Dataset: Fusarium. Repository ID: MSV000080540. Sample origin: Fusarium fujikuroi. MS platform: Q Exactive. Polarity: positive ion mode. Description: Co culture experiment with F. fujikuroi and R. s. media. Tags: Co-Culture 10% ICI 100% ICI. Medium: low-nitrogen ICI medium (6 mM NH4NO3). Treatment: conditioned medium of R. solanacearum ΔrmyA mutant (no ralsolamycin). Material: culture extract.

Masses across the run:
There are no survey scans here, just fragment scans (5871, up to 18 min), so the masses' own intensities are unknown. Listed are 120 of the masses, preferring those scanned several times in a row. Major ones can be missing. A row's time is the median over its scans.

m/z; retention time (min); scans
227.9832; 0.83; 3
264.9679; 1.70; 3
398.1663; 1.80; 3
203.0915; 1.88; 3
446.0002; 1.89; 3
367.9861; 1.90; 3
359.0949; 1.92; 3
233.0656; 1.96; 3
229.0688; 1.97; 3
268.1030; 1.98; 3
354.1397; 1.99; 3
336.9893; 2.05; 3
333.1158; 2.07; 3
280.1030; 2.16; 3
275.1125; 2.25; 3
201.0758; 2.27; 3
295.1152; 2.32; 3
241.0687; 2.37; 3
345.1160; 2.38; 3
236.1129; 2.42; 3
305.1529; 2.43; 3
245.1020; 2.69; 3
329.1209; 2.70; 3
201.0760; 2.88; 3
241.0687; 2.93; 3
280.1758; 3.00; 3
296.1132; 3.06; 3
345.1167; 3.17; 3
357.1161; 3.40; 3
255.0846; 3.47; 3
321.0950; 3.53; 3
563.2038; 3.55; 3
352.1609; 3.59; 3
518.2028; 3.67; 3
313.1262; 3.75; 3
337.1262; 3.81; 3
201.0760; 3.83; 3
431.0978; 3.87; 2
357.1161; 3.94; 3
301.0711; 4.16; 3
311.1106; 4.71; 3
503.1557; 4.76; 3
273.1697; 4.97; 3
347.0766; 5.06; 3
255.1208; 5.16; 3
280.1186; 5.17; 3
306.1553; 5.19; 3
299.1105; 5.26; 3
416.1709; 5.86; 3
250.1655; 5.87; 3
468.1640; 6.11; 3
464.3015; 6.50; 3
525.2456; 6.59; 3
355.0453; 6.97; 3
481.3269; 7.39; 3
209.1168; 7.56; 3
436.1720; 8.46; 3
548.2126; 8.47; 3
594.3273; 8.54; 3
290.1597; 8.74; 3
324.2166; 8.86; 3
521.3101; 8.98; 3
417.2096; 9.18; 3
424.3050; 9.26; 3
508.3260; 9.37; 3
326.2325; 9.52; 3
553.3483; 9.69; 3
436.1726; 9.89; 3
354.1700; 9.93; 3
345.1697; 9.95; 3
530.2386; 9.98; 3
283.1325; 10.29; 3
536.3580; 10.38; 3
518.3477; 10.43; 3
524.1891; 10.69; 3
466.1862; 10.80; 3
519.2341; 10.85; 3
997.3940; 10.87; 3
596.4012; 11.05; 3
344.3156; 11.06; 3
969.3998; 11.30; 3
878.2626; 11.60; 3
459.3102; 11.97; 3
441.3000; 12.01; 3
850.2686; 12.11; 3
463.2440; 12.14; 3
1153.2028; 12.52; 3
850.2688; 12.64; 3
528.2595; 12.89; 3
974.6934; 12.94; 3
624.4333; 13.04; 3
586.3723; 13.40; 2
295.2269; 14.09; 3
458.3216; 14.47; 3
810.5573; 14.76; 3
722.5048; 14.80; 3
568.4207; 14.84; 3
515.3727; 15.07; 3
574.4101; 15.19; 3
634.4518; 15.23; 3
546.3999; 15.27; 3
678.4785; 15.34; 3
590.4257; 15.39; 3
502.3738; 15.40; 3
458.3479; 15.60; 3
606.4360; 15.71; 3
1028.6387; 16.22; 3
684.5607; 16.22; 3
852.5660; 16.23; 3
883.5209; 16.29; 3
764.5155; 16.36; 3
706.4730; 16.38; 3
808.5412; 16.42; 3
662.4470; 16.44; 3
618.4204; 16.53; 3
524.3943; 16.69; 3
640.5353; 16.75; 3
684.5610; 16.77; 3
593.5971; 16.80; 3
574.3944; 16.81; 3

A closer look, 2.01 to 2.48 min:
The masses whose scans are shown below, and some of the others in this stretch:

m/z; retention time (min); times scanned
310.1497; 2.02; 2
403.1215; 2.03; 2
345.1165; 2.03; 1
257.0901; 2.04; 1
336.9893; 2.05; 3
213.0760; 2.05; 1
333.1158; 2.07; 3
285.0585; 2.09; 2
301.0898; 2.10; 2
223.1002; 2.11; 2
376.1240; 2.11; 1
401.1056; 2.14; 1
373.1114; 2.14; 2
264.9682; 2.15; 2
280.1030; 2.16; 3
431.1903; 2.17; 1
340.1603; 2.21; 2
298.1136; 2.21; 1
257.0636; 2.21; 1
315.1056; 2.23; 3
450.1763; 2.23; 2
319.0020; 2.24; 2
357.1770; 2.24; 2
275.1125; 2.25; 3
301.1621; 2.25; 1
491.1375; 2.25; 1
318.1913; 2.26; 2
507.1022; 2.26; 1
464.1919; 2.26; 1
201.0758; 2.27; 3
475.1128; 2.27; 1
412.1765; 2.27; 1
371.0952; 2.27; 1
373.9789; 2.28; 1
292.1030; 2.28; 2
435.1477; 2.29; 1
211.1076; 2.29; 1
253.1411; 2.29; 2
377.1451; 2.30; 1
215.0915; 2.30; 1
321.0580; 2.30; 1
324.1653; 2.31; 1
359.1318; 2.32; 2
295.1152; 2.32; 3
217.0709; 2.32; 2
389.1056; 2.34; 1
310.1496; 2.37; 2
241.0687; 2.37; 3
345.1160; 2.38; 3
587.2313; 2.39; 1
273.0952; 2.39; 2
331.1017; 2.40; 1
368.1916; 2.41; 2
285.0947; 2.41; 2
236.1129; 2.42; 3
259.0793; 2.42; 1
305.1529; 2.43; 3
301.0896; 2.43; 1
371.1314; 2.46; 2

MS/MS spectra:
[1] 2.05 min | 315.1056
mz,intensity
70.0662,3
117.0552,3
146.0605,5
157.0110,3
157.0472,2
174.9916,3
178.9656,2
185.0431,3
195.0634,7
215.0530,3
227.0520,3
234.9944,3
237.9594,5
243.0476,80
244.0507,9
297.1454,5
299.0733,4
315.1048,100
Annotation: Ion formula probably C12H20NaO8+. This ion alone may not settle the call.
Assigned peaks:
  195.0634 = C8H12NaO4+
  243.0476 = C8H12NaO7+ (C4H8O lost)
  315.1048 = C12H20NaO8+ precursor

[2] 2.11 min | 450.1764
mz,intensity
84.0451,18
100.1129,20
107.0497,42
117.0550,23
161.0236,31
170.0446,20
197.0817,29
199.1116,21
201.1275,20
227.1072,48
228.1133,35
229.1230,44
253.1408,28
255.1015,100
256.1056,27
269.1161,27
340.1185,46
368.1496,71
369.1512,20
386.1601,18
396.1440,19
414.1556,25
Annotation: Ion formula probably C22H28NO9+.
Assigned peaks:
  107.0497 = C7H7O+
  117.0550 = C5H9O3+
  161.0236 = C9H5O3+
  170.0446 = C7H8NO4+
  197.0817 = C10H13O4+
  199.1116 = C14H15O+
  201.1275 = C14H17O+
  227.1072 = C15H15O2+
  229.1230 = C15H17O2+
  255.1015 = C16H15O3+
  340.1185 = C19H18NO5+
  368.1496 = C21H22NO5+
  386.1601 = C21H24NO6+ (CH2O2 + H2O lost)
  396.1440 = C22H22NO6+ (3 H2O lost)
  414.1556 = C22H24NO7+ (2 H2O lost)

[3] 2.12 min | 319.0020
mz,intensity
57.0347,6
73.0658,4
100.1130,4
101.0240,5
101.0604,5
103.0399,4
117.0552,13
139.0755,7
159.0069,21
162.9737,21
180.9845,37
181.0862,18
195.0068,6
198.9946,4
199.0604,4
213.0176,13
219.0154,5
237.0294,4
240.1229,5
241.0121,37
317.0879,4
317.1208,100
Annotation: By mass alone: 117.0552 C5H9O3+, 101.0604 C5H9O2+, 101.0240 C4H5O3+.

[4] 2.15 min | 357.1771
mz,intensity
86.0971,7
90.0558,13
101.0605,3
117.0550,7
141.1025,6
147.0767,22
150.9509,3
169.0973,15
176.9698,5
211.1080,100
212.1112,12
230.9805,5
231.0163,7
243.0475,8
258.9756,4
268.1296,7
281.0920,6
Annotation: Formula candidates: C15H25N4O6+ 0.40. By mass alone: 147.0767 C5H11N2O3+, 117.0550 C5H9O3+, 90.0558 C3H8NO2+, 86.0971 C5H12N+.

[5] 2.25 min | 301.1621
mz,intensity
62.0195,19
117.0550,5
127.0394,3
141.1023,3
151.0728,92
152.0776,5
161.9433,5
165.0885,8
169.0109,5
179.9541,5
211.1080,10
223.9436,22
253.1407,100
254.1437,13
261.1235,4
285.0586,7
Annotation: Unknown.

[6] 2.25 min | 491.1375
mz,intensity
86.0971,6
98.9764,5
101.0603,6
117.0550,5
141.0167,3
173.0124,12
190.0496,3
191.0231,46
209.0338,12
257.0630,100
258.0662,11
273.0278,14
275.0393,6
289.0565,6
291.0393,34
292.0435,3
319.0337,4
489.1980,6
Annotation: By mass alone: 117.0550 C5H9O3+, 101.0603 C5H9O2+, 86.0971 C5H12N+.

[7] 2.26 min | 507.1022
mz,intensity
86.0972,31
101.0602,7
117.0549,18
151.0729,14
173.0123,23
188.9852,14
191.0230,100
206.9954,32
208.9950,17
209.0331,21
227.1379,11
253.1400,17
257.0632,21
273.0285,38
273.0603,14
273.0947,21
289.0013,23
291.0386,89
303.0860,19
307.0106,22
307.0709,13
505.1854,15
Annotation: Likely iron adduct ion: FeC16H27N4O11+.

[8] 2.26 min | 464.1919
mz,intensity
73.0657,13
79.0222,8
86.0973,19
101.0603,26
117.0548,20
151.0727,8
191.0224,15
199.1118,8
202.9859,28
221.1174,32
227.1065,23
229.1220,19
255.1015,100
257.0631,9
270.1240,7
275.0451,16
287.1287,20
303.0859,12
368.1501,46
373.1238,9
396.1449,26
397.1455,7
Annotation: By mass alone: 117.0548 C5H9O3+, 101.0603 C5H9O2+, 86.0973 C5H12N+, 73.0657 C4H9O+. Commonly read as 86.0973 (leucine or isoleucine immonium), though other structures fit.

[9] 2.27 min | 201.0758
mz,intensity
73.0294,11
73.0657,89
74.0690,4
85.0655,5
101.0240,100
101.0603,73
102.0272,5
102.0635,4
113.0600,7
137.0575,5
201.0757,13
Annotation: Ion formula C9H13O5+; adduct and structure open. May be an in-source fragment.
Assigned peaks:
  73.0294 = C3H5O2+
  73.0657 = C4H9O+
  85.0655 = C5H9O+
  101.0240 = C4H5O3+
  101.0603 = C5H9O2+
  113.0600 = C6H9O2+ (C3H4O3 lost)
  201.0757 = C9H13O5+ precursor

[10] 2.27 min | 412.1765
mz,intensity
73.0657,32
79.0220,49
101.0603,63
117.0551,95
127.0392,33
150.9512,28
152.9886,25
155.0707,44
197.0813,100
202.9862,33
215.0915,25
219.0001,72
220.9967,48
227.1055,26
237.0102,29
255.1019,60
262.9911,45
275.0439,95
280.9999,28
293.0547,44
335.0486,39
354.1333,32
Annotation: Ion formula probably C23H26NO6+. A better scan would help confirm this.
Assigned peaks:
  73.0657 = C4H9O+
  101.0603 = C5H9O2+
  117.0551 = C5H9O3+
  127.0392 = C6H7O3+
  155.0707 = C8H11O3+
  197.0813 = C10H13O4+
  215.0915 = C10H15O5+
  255.1019 = C16H15O3+
  275.0439 = C13H9NO6+•
  354.1333 = C20H20NO5+ (C3H6O lost)

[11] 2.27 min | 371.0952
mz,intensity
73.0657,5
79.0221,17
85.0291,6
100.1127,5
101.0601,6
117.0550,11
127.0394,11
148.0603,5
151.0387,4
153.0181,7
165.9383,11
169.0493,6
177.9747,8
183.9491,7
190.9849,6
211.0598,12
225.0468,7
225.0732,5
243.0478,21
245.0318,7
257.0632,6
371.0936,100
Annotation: By mass alone: 127.0394 C6H7O3+, 117.0550 C5H9O3+, 101.0601 C5H9O2+, 100.1127 C6H14N+, 85.0291 C4H5O2+, 73.0657 C4H9O+.

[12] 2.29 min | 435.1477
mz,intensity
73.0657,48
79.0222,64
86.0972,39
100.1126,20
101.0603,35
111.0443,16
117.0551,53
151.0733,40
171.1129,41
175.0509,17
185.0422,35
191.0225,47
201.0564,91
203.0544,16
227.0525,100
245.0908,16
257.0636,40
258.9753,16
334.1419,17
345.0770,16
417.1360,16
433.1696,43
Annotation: By mass alone: 117.0551 C5H9O3+, 111.0443 C6H7O2+, 101.0603 C5H9O2+, 100.1126 C6H14N+, 86.0972 C5H12N+, 73.0657 C4H9O+. Commonly read as 86.0972 (leucine or isoleucine immonium), though other structures fit.

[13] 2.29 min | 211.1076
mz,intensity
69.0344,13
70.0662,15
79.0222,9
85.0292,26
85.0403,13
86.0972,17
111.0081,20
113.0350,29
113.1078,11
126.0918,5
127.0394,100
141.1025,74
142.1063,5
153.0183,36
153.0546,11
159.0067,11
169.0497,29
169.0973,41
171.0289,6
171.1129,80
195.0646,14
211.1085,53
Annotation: Ion formula C10H15N2O3+; adduct and structure open. This ion alone may not settle the call.
Assigned peaks:
  69.0344 = C4H5O+
  70.0662 = C4H8N+
  85.0292 = C4H5O2+
  85.0403 = C3H5N2O+
  86.0972 = C5H12N+
  111.0081 = C5H3O3+
  113.0350 = C4H5N2O2+ (C6H10O lost)
  113.1078 = C6H13N2+ (C4H2O3 lost)
  126.0918 = C7H12NO+ (C3H3NO2 lost)
  127.0394 = C6H7O3+ (C4H8N2 lost)
  141.1025 = C7H13N2O+ (C3H2O2 lost)
  153.0546 = C8H9O3+ (C2H6N2 lost)
  169.0973 = C8H13N2O2+ (C2H2O lost)
  211.1085 = C10H15N2O3+ precursor

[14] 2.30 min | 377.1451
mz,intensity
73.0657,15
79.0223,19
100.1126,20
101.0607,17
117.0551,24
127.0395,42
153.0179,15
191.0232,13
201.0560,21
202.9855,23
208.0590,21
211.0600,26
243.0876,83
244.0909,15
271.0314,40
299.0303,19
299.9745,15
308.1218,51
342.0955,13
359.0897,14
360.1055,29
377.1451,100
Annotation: [M+H]+ of C17H20N4O6; best candidate, uncertain: Riboflavin, Cc1cc2nc3c(=O)[nH]c(=O)nc-3n(CC(O)C(O)C(O)CO)c2cc1C. Class: Pteridines and derivatives.
Assigned peaks:
  73.0657 = C4H9O+
  100.1126 = C6H14N+
  101.0607 = C5H9O2+
  117.0551 = C5H9O3+
  127.0395 = C6H7O3+
  153.0179 = C7H5O4+
  201.0560 = C12H9O3+
  208.0590 = C8H8N4O3+•
  211.0600 = C10H11O5+
  377.1451 = C17H21N4O6+ precursor
Candidates for C17H20N4O6 [M+H]+, with the chance of each:
  61% Riboflavin, Cc1cc2nc3c(=O)[nH]c(=O)nc-3n(CC(O)C(O)C(O)CO)c2cc1C
  12% Cc1ccc2c(nc3c(=O)[nH]c(=O)nc-3n2CC(O)C(O)C(O)CO)c1C
  27% something else

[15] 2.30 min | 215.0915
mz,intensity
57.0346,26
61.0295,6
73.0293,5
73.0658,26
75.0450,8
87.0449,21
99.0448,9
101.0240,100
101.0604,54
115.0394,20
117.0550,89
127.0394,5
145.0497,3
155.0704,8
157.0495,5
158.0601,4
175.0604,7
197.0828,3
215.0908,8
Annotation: Ion formula probably C10H15O5+. A better scan would help confirm this.
Assigned peaks:
  57.0346 = C3H5O+
  61.0295 = C2H5O2+
  73.0293 = C3H5O2+
  73.0658 = C4H9O+
  75.0450 = C3H7O2+
  87.0449 = C4H7O2+
  99.0448 = C5H7O2+
  101.0240 = C4H5O3+
  101.0604 = C5H9O2+
  115.0394 = C5H7O3+
  117.0550 = C5H9O3+ (C5H6O2 lost)
  127.0394 = C6H7O3+ (C4H8O2 lost)
  155.0704 = C8H11O3+ (C2H4O2 lost)
  157.0495 = C7H9O4+ (C3H6O lost)
  175.0604 = C7H11O5+ (C3H4 lost)
  215.0908 = C10H15O5+ precursor

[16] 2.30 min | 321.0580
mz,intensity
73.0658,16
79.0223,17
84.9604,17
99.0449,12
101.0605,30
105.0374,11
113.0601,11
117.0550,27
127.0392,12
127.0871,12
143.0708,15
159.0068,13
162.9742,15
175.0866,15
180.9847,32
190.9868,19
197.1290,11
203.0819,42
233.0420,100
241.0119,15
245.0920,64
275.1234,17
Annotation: Precursor loses C6H10O5 to 159.0068. By mass alone: 143.0708 C7H11O3+, 127.0871 C6H11N2O+, 117.0550 C5H9O3+, 113.0601 C6H9O2+, 101.0605 C5H9O2+, 99.0449 C5H7O2+, 73.0658 C4H9O+.

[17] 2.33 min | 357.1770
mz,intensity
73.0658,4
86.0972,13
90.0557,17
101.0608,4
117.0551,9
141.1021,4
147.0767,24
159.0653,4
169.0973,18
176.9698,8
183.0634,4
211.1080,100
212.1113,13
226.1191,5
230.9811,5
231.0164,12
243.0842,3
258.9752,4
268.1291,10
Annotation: Formula candidates: C15H25N4O6+ 0.46. By mass alone: 147.0767 C5H11N2O3+, 117.0551 C5H9O3+, 90.0557 C3H8NO2+, 86.0972 C5H12N+.

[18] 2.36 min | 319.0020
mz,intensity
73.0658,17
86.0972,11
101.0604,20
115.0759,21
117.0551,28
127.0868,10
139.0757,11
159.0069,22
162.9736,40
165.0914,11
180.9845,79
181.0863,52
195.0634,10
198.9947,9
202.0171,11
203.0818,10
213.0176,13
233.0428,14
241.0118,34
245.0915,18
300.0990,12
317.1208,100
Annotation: By mass alone: 117.0551 C5H9O3+, 115.0759 C6H11O2+, 101.0604 C5H9O2+, 86.0972 C5H12N+, 73.0658 C4H9O+.

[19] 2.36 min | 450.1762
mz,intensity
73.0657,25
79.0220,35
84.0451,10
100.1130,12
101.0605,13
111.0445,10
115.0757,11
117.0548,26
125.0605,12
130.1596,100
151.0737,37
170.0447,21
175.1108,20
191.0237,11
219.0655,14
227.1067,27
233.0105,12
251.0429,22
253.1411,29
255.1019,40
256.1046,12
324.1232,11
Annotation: By mass alone: 130.1596 C8H20N+, 125.0605 C7H9O2+, 117.0548 C5H9O3+, 115.0757 C6H11O2+, 111.0445 C6H7O2+, 101.0605 C5H9O2+, 100.1130 C6H14N+, 84.0451 C4H6NO+, 73.0657 C4H9O+.

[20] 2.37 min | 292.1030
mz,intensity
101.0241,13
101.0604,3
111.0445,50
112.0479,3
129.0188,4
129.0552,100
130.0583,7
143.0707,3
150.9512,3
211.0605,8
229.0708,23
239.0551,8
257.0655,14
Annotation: Formula candidates: C11H18NO8+ 0.87. Under C11H18NO8+: fragment formulas: 257.0655 C11H13O7+, 239.0551 C11H11O6+, 229.0708 C10H13O6+, 211.0605 C10H11O5+, 129.0552 C6H9O3+, 129.0188 C5H5O4+, 111.0445 C6H7O2+, 101.0241 C4H5O3+.

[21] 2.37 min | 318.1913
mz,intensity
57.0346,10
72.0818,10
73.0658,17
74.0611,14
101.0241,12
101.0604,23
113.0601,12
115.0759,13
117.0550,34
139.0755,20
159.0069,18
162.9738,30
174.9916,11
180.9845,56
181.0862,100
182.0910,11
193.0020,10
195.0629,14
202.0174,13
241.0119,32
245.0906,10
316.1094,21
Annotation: Ion formula probably C15H28NO6+. This spectrum alone may not be enough to confirm it.

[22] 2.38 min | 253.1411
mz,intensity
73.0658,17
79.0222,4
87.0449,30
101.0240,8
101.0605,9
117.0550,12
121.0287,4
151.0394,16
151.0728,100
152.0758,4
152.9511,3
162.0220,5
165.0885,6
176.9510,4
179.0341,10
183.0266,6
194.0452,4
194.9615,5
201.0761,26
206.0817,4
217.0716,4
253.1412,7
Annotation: By mass alone: 117.0550 C5H9O3+, 101.0605 C5H9O2+, 101.0240 C4H5O3+, 87.0449 C4H7O2+, 73.0658 C4H9O+.

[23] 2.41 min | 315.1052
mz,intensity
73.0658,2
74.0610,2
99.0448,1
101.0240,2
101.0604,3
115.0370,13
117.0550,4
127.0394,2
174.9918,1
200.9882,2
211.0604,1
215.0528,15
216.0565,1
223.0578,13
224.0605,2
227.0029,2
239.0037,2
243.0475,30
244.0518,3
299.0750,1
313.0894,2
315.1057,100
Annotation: Formula candidates: C12H20NaO8+ 0.49. By mass alone: 127.0394 C6H7O3+, 117.0550 C5H9O3+, 101.0604 C5H9O2+, 101.0240 C4H5O3+, 74.0610 C3H8NO+, 73.0658 C4H9O+.

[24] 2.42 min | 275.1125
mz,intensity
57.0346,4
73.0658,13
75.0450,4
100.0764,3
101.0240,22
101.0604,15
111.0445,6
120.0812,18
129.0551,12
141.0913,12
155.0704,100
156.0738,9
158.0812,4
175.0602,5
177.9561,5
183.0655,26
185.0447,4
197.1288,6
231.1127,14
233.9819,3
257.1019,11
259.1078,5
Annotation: Level 4: C12H18O7 | [M+H]+.
Assigned peaks:
  73.0658 = C4H9O+
  75.0450 = C3H7O2+
  101.0240 = C4H5O3+
  101.0604 = C5H9O2+
  111.0445 = C6H7O2+
  129.0551 = C6H9O3+
  141.0913 = C8H13O2+
  155.0704 = C8H11O3+
  175.0602 = C7H11O5+
  183.0655 = C9H11O4+ (C3H8O3 lost)
  257.1019 = C12H17O6+ (H2O lost)

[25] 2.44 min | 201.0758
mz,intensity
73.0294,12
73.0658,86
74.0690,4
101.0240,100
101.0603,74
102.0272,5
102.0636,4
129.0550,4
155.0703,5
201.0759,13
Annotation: Ion formula probably C9H13O5+. A better scan would help confirm this.
Assigned peaks:
  73.0294 = C3H5O2+
  73.0658 = C4H9O+
  101.0240 = C4H5O3+
  101.0603 = C5H9O2+
  129.0550 = C6H9O3+ (C3H4O2 lost)
  155.0703 = C8H11O3+ (CH2O2 lost)
  201.0759 = C9H13O5+ precursor

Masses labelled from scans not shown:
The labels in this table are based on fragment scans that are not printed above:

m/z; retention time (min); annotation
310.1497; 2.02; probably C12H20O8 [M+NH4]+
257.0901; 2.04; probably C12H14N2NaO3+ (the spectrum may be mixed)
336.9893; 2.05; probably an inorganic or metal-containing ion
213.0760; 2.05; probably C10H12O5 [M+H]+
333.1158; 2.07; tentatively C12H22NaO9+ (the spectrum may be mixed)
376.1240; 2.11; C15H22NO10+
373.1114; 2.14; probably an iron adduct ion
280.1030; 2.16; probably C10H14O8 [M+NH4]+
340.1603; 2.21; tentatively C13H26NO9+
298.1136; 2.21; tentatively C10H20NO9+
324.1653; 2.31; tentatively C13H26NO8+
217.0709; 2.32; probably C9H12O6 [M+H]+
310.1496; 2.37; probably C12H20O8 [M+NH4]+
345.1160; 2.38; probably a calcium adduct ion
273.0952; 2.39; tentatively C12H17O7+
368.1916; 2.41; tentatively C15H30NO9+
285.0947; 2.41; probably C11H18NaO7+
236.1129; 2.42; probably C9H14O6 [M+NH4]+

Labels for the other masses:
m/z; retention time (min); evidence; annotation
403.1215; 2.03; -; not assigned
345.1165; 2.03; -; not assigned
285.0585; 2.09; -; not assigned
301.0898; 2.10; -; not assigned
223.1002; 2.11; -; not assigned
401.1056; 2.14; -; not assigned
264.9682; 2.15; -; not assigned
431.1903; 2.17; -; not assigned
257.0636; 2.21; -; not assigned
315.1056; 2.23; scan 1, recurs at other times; tentatively C12H20NaO8+ (perhaps background, or a peak's tail)
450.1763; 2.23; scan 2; tentatively C22H28NO9+
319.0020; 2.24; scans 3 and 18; not assigned
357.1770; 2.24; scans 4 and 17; not assigned
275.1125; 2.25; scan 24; probably C12H18O7 [M+H]+
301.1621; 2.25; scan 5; not assigned
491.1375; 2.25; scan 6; not assigned
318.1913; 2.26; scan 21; tentatively C15H28NO6+
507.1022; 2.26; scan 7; probably an iron adduct ion
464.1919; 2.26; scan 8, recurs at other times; not assigned (perhaps background, or a peak's tail)
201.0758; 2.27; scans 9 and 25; probably C9H13O5+
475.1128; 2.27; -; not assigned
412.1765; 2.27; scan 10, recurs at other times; tentatively C23H26NO6+ (perhaps background, or a peak's tail)
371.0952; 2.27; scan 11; not assigned
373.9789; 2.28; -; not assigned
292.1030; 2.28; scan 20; not assigned
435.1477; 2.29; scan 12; not assigned
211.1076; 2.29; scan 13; probably C10H15N2O3+
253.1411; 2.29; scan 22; not assigned
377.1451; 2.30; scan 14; tentatively Riboflavin, C17H20N4O6 [M+H]+
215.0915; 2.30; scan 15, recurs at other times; tentatively C10H15O5+ (perhaps background, or a peak's tail)
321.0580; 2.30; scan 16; not assigned
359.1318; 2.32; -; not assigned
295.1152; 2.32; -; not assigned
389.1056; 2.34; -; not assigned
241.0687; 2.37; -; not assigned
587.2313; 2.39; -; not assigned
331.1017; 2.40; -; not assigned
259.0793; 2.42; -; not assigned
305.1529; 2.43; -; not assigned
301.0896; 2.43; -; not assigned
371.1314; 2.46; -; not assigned